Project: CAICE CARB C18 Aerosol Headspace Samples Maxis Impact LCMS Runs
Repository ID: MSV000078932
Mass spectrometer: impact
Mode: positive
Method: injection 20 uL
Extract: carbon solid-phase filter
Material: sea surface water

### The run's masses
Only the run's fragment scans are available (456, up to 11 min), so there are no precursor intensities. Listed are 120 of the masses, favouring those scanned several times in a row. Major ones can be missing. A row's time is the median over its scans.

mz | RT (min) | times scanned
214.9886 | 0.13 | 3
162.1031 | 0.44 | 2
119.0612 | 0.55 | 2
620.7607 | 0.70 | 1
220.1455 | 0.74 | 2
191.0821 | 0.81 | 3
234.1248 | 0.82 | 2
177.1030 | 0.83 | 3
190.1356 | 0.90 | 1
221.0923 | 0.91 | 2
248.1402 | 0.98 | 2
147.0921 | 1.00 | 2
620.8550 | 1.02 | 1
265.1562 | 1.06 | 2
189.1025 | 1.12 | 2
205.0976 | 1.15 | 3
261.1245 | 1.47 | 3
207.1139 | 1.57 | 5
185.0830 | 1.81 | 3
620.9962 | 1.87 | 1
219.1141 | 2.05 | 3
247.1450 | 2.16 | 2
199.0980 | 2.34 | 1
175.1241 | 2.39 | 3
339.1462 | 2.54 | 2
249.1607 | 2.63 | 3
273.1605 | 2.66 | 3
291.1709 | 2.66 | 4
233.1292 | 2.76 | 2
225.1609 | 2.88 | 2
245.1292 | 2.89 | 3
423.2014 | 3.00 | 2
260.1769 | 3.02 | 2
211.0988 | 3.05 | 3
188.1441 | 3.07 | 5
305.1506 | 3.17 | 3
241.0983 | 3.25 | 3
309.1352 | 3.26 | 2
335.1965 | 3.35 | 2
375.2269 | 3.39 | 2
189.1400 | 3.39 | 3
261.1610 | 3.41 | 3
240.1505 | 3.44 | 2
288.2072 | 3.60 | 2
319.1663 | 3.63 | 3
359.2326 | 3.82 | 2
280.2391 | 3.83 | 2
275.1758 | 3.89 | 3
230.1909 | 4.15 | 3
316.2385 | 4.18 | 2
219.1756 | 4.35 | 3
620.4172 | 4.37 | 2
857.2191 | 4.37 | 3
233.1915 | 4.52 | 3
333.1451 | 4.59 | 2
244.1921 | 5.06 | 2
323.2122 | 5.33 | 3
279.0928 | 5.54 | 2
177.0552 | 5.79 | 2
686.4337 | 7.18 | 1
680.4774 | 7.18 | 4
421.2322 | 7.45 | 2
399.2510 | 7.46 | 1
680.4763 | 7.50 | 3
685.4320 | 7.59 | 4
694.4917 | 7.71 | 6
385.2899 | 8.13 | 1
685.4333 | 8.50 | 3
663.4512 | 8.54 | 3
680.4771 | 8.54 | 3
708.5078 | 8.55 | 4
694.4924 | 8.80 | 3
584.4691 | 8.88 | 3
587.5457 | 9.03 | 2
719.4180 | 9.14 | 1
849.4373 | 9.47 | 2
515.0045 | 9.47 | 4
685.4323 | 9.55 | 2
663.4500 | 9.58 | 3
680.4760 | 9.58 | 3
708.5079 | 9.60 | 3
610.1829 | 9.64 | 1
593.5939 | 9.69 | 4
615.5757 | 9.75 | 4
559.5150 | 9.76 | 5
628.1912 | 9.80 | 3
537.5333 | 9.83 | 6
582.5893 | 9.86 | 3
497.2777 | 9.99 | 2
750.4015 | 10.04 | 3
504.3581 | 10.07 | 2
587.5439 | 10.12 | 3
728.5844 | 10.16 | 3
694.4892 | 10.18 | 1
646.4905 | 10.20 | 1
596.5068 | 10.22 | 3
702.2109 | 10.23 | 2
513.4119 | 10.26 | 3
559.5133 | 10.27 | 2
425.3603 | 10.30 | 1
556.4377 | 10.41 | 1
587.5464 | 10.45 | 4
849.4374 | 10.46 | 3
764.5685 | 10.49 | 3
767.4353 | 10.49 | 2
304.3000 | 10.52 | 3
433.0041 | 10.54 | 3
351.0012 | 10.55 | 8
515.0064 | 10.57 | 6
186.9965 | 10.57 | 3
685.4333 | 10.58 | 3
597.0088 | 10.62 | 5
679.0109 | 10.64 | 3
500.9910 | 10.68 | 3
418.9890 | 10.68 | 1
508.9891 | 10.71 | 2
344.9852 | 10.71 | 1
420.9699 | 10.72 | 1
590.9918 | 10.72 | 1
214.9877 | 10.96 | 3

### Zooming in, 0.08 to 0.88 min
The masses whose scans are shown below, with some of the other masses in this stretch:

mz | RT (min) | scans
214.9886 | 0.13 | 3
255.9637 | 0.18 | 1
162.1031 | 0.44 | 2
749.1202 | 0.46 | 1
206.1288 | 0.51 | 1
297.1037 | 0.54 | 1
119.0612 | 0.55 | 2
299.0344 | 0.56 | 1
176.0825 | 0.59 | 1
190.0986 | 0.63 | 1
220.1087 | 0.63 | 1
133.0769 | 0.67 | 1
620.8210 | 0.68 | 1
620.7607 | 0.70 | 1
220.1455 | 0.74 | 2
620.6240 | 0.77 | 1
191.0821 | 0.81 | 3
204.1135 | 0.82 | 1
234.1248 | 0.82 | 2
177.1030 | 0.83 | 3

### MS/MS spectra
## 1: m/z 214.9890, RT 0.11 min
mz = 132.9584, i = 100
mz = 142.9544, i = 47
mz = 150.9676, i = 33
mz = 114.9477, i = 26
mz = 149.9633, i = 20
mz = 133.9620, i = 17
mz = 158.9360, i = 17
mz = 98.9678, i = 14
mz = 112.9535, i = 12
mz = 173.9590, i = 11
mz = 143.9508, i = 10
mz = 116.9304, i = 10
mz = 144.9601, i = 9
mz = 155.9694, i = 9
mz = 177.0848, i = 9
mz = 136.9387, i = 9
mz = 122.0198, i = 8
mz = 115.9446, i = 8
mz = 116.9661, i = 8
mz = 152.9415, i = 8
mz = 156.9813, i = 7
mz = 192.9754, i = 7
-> Reads as inorganic or metal-containing ion. A better scan would help confirm this.

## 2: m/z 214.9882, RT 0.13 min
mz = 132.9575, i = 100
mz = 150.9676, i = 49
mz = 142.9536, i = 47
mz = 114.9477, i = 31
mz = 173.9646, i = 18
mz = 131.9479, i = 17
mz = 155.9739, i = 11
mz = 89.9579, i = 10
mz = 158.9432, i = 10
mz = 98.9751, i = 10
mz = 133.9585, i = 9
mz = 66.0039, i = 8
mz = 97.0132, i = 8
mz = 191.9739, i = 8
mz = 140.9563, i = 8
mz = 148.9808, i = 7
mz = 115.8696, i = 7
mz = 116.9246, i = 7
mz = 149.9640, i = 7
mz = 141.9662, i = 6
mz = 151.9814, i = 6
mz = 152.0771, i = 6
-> Reads as inorganic or metal-containing ion.

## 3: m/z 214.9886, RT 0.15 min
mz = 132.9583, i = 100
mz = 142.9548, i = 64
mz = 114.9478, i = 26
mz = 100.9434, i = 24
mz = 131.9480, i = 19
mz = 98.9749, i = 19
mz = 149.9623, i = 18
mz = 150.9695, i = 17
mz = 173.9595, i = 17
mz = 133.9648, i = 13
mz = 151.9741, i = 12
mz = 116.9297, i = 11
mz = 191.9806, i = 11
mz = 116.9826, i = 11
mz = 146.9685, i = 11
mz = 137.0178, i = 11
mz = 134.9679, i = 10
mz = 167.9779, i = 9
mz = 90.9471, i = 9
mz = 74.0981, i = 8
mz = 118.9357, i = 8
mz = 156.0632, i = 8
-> Reads as inorganic or metal-containing ion. A better scan would help confirm this.

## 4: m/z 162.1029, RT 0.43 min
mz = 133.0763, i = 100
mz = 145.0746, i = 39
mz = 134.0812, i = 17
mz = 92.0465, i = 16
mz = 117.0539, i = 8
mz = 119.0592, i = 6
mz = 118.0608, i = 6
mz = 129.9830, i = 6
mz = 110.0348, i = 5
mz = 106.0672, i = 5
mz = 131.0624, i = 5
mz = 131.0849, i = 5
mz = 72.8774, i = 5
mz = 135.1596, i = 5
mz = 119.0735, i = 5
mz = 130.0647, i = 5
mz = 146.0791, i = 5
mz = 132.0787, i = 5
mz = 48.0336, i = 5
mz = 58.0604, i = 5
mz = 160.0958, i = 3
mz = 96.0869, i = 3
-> [M+H]+ of C9H11N3; best candidate, uncertain: 2-(1H-benzimidazol-2-yl)ethanamine, NCCc1nc2ccccc2[nH]1. A better scan would help confirm this.
Ranked candidates for C9H11N3 [M+H]+: 2-(1H-benzimidazol-2-yl)ethanamine, NCCc1nc2ccccc2[nH]1: 60% | not listed: 40%

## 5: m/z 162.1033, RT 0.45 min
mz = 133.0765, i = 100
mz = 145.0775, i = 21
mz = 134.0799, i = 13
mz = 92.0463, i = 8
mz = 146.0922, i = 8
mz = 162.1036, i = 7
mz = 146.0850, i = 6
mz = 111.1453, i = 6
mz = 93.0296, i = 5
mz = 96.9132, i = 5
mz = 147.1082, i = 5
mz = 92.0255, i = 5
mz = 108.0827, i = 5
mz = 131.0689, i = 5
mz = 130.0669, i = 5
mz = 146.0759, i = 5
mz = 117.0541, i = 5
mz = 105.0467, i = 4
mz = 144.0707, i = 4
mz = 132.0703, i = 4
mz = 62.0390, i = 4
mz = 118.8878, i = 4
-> Losses from the precursor: NH3 to 145.0775. [M+H]+ of C9H11N3; best candidate, uncertain: 2-(1H-benzimidazol-2-yl)ethanamine, NCCc1nc2ccccc2[nH]1. A better scan would help confirm this.
Ranked candidates for C9H11N3 [M+H]+: 2-(1H-benzimidazol-2-yl)ethanamine, NCCc1nc2ccccc2[nH]1: 60% | not listed: 40%

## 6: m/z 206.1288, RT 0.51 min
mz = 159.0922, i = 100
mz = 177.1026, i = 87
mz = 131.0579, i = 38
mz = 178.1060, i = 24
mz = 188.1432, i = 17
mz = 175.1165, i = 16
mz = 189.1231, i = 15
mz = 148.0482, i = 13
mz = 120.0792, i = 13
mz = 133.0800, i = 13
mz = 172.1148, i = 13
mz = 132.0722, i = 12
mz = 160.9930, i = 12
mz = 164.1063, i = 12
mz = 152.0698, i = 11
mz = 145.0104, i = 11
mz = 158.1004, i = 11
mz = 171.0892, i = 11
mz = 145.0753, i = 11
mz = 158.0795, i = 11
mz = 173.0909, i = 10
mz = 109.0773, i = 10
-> Fragment formulas: 177.1026 C10H13N2O+, 159.0922 C10H11N2+, 120.0792 C8H10N+. Tentative composition C11H16N3O+.

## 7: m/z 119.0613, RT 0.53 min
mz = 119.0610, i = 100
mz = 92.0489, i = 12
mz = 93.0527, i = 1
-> Ion C7H7N2+, likely [M+H]+ of C7H6N2; structure open. A better scan would help confirm this.

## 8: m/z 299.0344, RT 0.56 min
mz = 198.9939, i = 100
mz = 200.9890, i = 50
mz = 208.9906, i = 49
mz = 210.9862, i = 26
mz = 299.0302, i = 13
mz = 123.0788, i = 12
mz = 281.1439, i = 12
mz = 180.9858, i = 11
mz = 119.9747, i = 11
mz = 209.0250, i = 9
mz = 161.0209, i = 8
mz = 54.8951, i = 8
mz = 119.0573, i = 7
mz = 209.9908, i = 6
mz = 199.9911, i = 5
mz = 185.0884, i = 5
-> Candidate ion formulas, none certain: C11H12ClN4O2S+ 0.49.

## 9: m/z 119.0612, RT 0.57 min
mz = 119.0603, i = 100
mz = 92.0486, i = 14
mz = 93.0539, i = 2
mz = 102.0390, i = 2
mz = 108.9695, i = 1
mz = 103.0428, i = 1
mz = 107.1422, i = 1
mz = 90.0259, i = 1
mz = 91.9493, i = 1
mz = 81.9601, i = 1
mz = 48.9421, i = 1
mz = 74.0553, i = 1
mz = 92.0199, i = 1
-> Ion C7H7N2+, likely [M+H]+ of C7H6N2; structure open. A better scan would help confirm this.

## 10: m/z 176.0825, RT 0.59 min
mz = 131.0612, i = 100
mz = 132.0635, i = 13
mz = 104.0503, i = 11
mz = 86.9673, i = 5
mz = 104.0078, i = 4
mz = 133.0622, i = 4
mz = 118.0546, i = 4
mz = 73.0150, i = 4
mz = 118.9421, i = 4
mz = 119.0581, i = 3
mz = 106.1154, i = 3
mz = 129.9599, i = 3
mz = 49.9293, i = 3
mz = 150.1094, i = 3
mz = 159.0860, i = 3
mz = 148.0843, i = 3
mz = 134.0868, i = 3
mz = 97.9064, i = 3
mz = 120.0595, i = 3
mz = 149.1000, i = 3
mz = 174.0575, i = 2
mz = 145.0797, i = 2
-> Losses from the precursor: CH3NO to 131.0612. Ion C9H10N3O+, likely [M+H]+ of C9H9N3O; structure open. A better scan would help confirm this.
Ranked candidates for C9H9N3O [M+H]+: N-(1H-benzimidazol-2-ylmethyl)formamide, O=CNCc1nc2ccccc2[nH]1: 41% | N-(2H-quinazolin-3-yl)formamide, O=CNN1C=c2ccccc2=NC1: 4% | not listed: 55%

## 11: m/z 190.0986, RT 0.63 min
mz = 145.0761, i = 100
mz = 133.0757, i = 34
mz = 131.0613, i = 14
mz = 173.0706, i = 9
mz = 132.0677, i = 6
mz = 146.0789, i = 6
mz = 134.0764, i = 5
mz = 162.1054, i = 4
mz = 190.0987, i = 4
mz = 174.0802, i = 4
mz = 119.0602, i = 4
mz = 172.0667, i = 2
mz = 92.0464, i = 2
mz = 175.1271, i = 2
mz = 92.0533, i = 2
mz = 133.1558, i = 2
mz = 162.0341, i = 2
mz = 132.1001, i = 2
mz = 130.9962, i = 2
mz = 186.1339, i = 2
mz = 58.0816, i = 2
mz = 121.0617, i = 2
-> Peaks explained: 173.0706 C10H9N2O+, 145.0761 C9H9N2+, 133.0757 C8H9N2+, 131.0613 C8H7N2+. Ion C10H12N3O+, likely [M+H]+ of C10H11N3O; structure open.

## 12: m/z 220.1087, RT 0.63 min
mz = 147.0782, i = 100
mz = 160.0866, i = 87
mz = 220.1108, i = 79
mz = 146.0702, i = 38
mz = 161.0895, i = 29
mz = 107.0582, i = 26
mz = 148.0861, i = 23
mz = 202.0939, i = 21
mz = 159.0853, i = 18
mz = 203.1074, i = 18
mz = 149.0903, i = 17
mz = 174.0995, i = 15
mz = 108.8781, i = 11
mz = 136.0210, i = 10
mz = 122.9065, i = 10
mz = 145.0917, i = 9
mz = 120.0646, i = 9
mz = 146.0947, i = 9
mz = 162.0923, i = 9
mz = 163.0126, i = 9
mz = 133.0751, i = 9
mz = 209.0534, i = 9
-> Ion C11H14N3O2+, likely [M+H]+ of C11H13N3O2; structure open. A better scan would help confirm this.

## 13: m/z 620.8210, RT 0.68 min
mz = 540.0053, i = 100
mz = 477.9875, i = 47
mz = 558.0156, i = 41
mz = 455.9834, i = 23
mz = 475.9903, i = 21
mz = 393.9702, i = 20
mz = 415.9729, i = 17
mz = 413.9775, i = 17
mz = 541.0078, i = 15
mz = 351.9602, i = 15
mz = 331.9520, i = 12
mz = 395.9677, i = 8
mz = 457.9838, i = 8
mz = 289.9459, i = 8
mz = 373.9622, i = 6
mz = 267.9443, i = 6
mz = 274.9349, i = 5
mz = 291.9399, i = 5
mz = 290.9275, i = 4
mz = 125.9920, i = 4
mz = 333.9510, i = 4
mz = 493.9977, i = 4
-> Reads as inorganic or metal-containing ion.

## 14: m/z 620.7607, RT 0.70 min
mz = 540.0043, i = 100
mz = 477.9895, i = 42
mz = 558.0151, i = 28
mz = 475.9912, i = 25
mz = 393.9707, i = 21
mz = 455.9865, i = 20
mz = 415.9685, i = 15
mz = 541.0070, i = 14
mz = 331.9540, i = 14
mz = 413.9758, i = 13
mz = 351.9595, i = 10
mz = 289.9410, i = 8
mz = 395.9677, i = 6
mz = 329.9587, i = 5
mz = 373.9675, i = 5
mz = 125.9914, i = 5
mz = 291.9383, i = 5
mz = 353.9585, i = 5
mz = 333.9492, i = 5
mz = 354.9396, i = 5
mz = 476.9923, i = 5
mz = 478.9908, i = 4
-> Reads as inorganic or metal-containing ion.

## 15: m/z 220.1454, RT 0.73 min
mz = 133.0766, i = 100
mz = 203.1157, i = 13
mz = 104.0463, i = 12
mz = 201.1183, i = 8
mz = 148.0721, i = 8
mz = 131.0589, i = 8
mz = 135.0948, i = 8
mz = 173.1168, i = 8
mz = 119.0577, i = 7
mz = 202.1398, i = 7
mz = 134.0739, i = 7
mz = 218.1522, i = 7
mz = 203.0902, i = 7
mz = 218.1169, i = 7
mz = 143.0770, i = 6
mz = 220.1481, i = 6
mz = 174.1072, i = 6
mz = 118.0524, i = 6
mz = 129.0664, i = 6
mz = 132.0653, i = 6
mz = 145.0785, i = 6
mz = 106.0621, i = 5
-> Ion C12H18N3O+, likely [M+H]+ of C12H17N3O; structure open. A better scan would help confirm this.
Ranked candidates for C12H17N3O [M+H]+: Cimaterol, CC(C)NCC(O)c1ccc(N)c(C#N)c1: 11% | not listed: 89%

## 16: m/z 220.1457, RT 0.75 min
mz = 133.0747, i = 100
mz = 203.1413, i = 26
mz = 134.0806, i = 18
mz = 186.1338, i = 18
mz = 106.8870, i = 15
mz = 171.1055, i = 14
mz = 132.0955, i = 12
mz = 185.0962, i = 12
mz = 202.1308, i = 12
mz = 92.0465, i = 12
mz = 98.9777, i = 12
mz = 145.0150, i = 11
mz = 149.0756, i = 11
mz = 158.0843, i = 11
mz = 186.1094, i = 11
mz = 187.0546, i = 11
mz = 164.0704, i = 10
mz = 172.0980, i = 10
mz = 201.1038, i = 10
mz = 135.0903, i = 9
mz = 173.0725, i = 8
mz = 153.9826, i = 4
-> Tentative composition C12H18N3O+. A better scan would help confirm this.

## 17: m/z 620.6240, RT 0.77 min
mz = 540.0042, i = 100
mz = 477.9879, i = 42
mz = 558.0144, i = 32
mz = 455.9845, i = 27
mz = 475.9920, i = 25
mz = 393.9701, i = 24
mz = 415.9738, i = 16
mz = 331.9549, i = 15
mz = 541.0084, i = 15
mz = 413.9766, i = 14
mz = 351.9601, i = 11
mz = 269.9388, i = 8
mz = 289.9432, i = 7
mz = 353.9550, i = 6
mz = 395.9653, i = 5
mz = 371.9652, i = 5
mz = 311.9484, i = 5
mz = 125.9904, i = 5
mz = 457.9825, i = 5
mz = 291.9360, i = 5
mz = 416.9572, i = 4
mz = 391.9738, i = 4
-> Reads as inorganic or metal-containing ion.

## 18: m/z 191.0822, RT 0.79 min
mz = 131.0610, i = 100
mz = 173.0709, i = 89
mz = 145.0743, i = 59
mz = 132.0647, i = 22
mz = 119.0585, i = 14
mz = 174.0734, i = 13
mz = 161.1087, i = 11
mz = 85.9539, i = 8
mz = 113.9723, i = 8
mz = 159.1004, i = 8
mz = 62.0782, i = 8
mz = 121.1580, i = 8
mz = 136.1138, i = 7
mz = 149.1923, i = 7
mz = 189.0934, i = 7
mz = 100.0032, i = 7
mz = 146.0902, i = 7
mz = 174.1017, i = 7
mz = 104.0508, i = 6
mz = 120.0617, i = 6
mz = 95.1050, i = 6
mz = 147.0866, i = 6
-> Best structure, with high confidence: Procodazole, O=C(O)CCc1nc2ccccc2[nH]1 (C10H10N2O2, [M+H]+). Class: Benzimidazoles.
Ranked candidates for C10H10N2O2 [M+H]+: Procodazole, O=C(O)CCc1nc2ccccc2[nH]1: 96% | not listed: 4%

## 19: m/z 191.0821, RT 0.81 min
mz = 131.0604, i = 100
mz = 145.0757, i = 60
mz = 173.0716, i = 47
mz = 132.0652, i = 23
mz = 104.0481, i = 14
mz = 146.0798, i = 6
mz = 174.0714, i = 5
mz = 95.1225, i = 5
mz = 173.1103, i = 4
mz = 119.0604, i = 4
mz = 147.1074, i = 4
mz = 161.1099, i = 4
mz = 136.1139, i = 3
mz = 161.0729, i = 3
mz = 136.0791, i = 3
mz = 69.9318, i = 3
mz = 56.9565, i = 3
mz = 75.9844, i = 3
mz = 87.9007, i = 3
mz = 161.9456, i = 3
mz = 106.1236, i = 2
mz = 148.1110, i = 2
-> Peaks explained: 173.0716 C10H9N2O+, 145.0757 C9H9N2+, 131.0604 C8H7N2+, 104.0481 C7H6N+. Best structure, with high confidence: Procodazole, O=C(O)CCc1nc2ccccc2[nH]1 (C10H10N2O2, [M+H]+). Class: Benzimidazoles.
Ranked candidates for C10H10N2O2 [M+H]+: Procodazole, O=C(O)CCc1nc2ccccc2[nH]1: 99% | not listed: 1%

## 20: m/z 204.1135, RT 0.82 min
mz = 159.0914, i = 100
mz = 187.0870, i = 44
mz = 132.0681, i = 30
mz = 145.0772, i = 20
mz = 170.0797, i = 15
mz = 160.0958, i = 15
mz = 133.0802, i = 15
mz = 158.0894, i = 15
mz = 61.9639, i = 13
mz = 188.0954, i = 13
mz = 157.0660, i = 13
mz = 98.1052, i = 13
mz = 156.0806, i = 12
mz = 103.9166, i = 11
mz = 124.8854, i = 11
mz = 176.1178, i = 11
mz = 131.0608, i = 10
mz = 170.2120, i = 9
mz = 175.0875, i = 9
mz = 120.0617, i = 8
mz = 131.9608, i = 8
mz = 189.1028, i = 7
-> Losses from the precursor: NH3 to 187.0870, CO to 176.1178, CH3NO to 159.0914. Fragment formulas: 187.0870 C11H11N2O+, 159.0914 C10H11N2+, 145.0772 C9H9N2+. Ion C11H14N3O+, likely [M+H]+ of C11H13N3O; structure open.

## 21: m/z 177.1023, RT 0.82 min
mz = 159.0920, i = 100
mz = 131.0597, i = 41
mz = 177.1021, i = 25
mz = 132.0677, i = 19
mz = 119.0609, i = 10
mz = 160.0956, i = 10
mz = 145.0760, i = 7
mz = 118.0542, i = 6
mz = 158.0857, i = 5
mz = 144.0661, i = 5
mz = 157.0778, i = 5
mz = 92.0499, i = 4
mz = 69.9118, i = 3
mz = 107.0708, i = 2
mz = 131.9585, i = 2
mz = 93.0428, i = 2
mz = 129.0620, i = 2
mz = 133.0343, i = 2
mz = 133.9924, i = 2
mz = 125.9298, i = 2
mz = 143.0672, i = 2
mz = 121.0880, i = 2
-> Losses from the precursor: H2O to 159.0920. Ion C10H13N2O+, likely [M+H]+ of C10H12N2O; structure open. A better scan would help confirm this.
Ranked candidates for C10H12N2O [M+H]+: 3-(1H-benzimidazol-2-yl)propan-1-ol, OCCCc1nc2ccccc2[nH]1: 37% | not listed: 63%

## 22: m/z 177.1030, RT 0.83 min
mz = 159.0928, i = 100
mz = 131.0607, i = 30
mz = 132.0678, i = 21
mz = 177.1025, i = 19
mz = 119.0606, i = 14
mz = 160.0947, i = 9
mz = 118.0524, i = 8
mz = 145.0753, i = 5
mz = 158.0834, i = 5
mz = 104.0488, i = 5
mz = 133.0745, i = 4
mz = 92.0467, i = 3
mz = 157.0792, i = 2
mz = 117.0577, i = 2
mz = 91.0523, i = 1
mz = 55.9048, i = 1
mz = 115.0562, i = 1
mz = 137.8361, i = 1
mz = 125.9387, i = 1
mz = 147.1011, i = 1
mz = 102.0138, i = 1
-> Losses from the precursor: H2O to 159.0928, C2H6O to 131.0607. Ion C10H13N2O+, likely [M+H]+ of C10H12N2O; structure open. A better scan would help confirm this.
Ranked candidates for C10H12N2O [M+H]+: 3-(1H-benzimidazol-2-yl)propan-1-ol, OCCCc1nc2ccccc2[nH]1: 32% | not listed: 68%

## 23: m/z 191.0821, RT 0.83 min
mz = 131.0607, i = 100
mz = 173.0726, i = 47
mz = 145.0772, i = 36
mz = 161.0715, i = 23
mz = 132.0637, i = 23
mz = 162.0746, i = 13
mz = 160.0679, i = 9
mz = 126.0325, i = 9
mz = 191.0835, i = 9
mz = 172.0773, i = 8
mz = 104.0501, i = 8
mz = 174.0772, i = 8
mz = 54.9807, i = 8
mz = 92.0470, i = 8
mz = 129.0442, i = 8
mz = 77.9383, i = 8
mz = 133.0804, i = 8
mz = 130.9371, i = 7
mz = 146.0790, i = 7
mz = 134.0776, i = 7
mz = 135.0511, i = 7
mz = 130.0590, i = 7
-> Losses from the precursor: H2O to 173.0726, CH2O to 161.0715, CH2O2 to 145.0772, C2H4O2 to 131.0607. Peaks explained: 173.0726 C10H9N2O+, 161.0715 C9H9N2O+, 145.0772 C9H9N2+, 131.0607 C8H7N2+, 129.0442 C8H5N2+, 104.0501 C7H6N+. [M+H]+ of C10H10N2O2; best candidate, uncertain: Procodazole, O=C(O)CCc1nc2ccccc2[nH]1.
Ranked candidates for C10H10N2O2 [M+H]+: Procodazole, O=C(O)CCc1nc2ccccc2[nH]1: 61% | not listed: 39%

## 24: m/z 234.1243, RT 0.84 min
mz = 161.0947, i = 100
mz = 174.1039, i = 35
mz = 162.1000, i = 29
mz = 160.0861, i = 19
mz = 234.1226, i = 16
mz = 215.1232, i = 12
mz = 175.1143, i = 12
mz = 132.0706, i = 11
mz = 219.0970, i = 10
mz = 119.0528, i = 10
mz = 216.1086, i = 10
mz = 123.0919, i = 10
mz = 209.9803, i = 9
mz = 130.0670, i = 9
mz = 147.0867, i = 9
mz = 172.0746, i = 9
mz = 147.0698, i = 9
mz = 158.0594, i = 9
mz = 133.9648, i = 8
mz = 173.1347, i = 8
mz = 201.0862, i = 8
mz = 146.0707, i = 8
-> Losses from the precursor: C2H4O2 to 174.1039. Assigned ions: 172.0746 C11H10NO+, 160.0861 C9H10N3+, 158.0594 C10H8NO+, 146.0707 C8H8N3+, 130.0670 C9H8N+, 123.0919 C7H11N2+. Tentative composition C12H16N3O2+.
Ranked candidates for C12H15N3O2 [M+H]+: Cc1cc2nc(C)c(CCC(=O)O)c(C)n2n1: 15% | not listed: 85%

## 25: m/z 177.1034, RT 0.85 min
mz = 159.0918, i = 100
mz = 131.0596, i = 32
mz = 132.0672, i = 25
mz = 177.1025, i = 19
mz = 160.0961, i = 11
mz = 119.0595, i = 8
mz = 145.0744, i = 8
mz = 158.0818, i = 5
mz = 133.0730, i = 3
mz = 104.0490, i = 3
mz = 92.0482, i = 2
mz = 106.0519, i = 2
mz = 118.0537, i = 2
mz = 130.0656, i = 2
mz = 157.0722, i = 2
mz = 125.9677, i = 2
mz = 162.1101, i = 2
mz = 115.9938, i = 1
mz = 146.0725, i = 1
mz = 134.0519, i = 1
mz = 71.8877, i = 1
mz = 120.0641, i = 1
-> Tentative composition C10H13N2O+. A better scan would help confirm this.
Ranked candidates for C10H12N2O [M+H]+: 3-(1H-benzimidazol-2-yl)propan-1-ol, OCCCc1nc2ccccc2[nH]1: 20% | not listed: 80%

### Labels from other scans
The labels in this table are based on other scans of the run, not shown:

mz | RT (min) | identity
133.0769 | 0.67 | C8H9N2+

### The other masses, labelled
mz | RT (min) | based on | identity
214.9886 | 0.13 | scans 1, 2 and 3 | probably an inorganic or metal-containing ion
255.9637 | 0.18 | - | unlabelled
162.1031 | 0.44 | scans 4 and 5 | tentatively 2-(1H-benzimidazol-2-yl)ethanamine, C9H11N3 [M+H]+
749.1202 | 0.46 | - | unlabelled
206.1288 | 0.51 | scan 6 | tentatively C11H16N3O+
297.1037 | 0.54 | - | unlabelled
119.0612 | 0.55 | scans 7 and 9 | probably C7H6N2 [M+H]+
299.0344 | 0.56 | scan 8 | unlabelled
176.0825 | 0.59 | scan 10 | probably C9H9N3O [M+H]+
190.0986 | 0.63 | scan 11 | probably C10H11N3O [M+H]+
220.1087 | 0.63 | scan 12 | probably C11H13N3O2 [M+H]+
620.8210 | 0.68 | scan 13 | probably an inorganic or metal-containing ion
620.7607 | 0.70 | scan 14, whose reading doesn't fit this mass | unlabelled
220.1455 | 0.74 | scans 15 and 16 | probably C12H17N3O [M+H]+
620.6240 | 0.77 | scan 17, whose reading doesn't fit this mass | unlabelled
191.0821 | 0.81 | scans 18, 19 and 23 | Procodazole, C10H10N2O2 [M+H]+
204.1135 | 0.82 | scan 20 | probably C11H13N3O [M+H]+
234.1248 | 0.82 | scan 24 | tentatively C12H16N3O2+
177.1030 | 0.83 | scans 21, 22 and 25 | probably C10H12N2O [M+H]+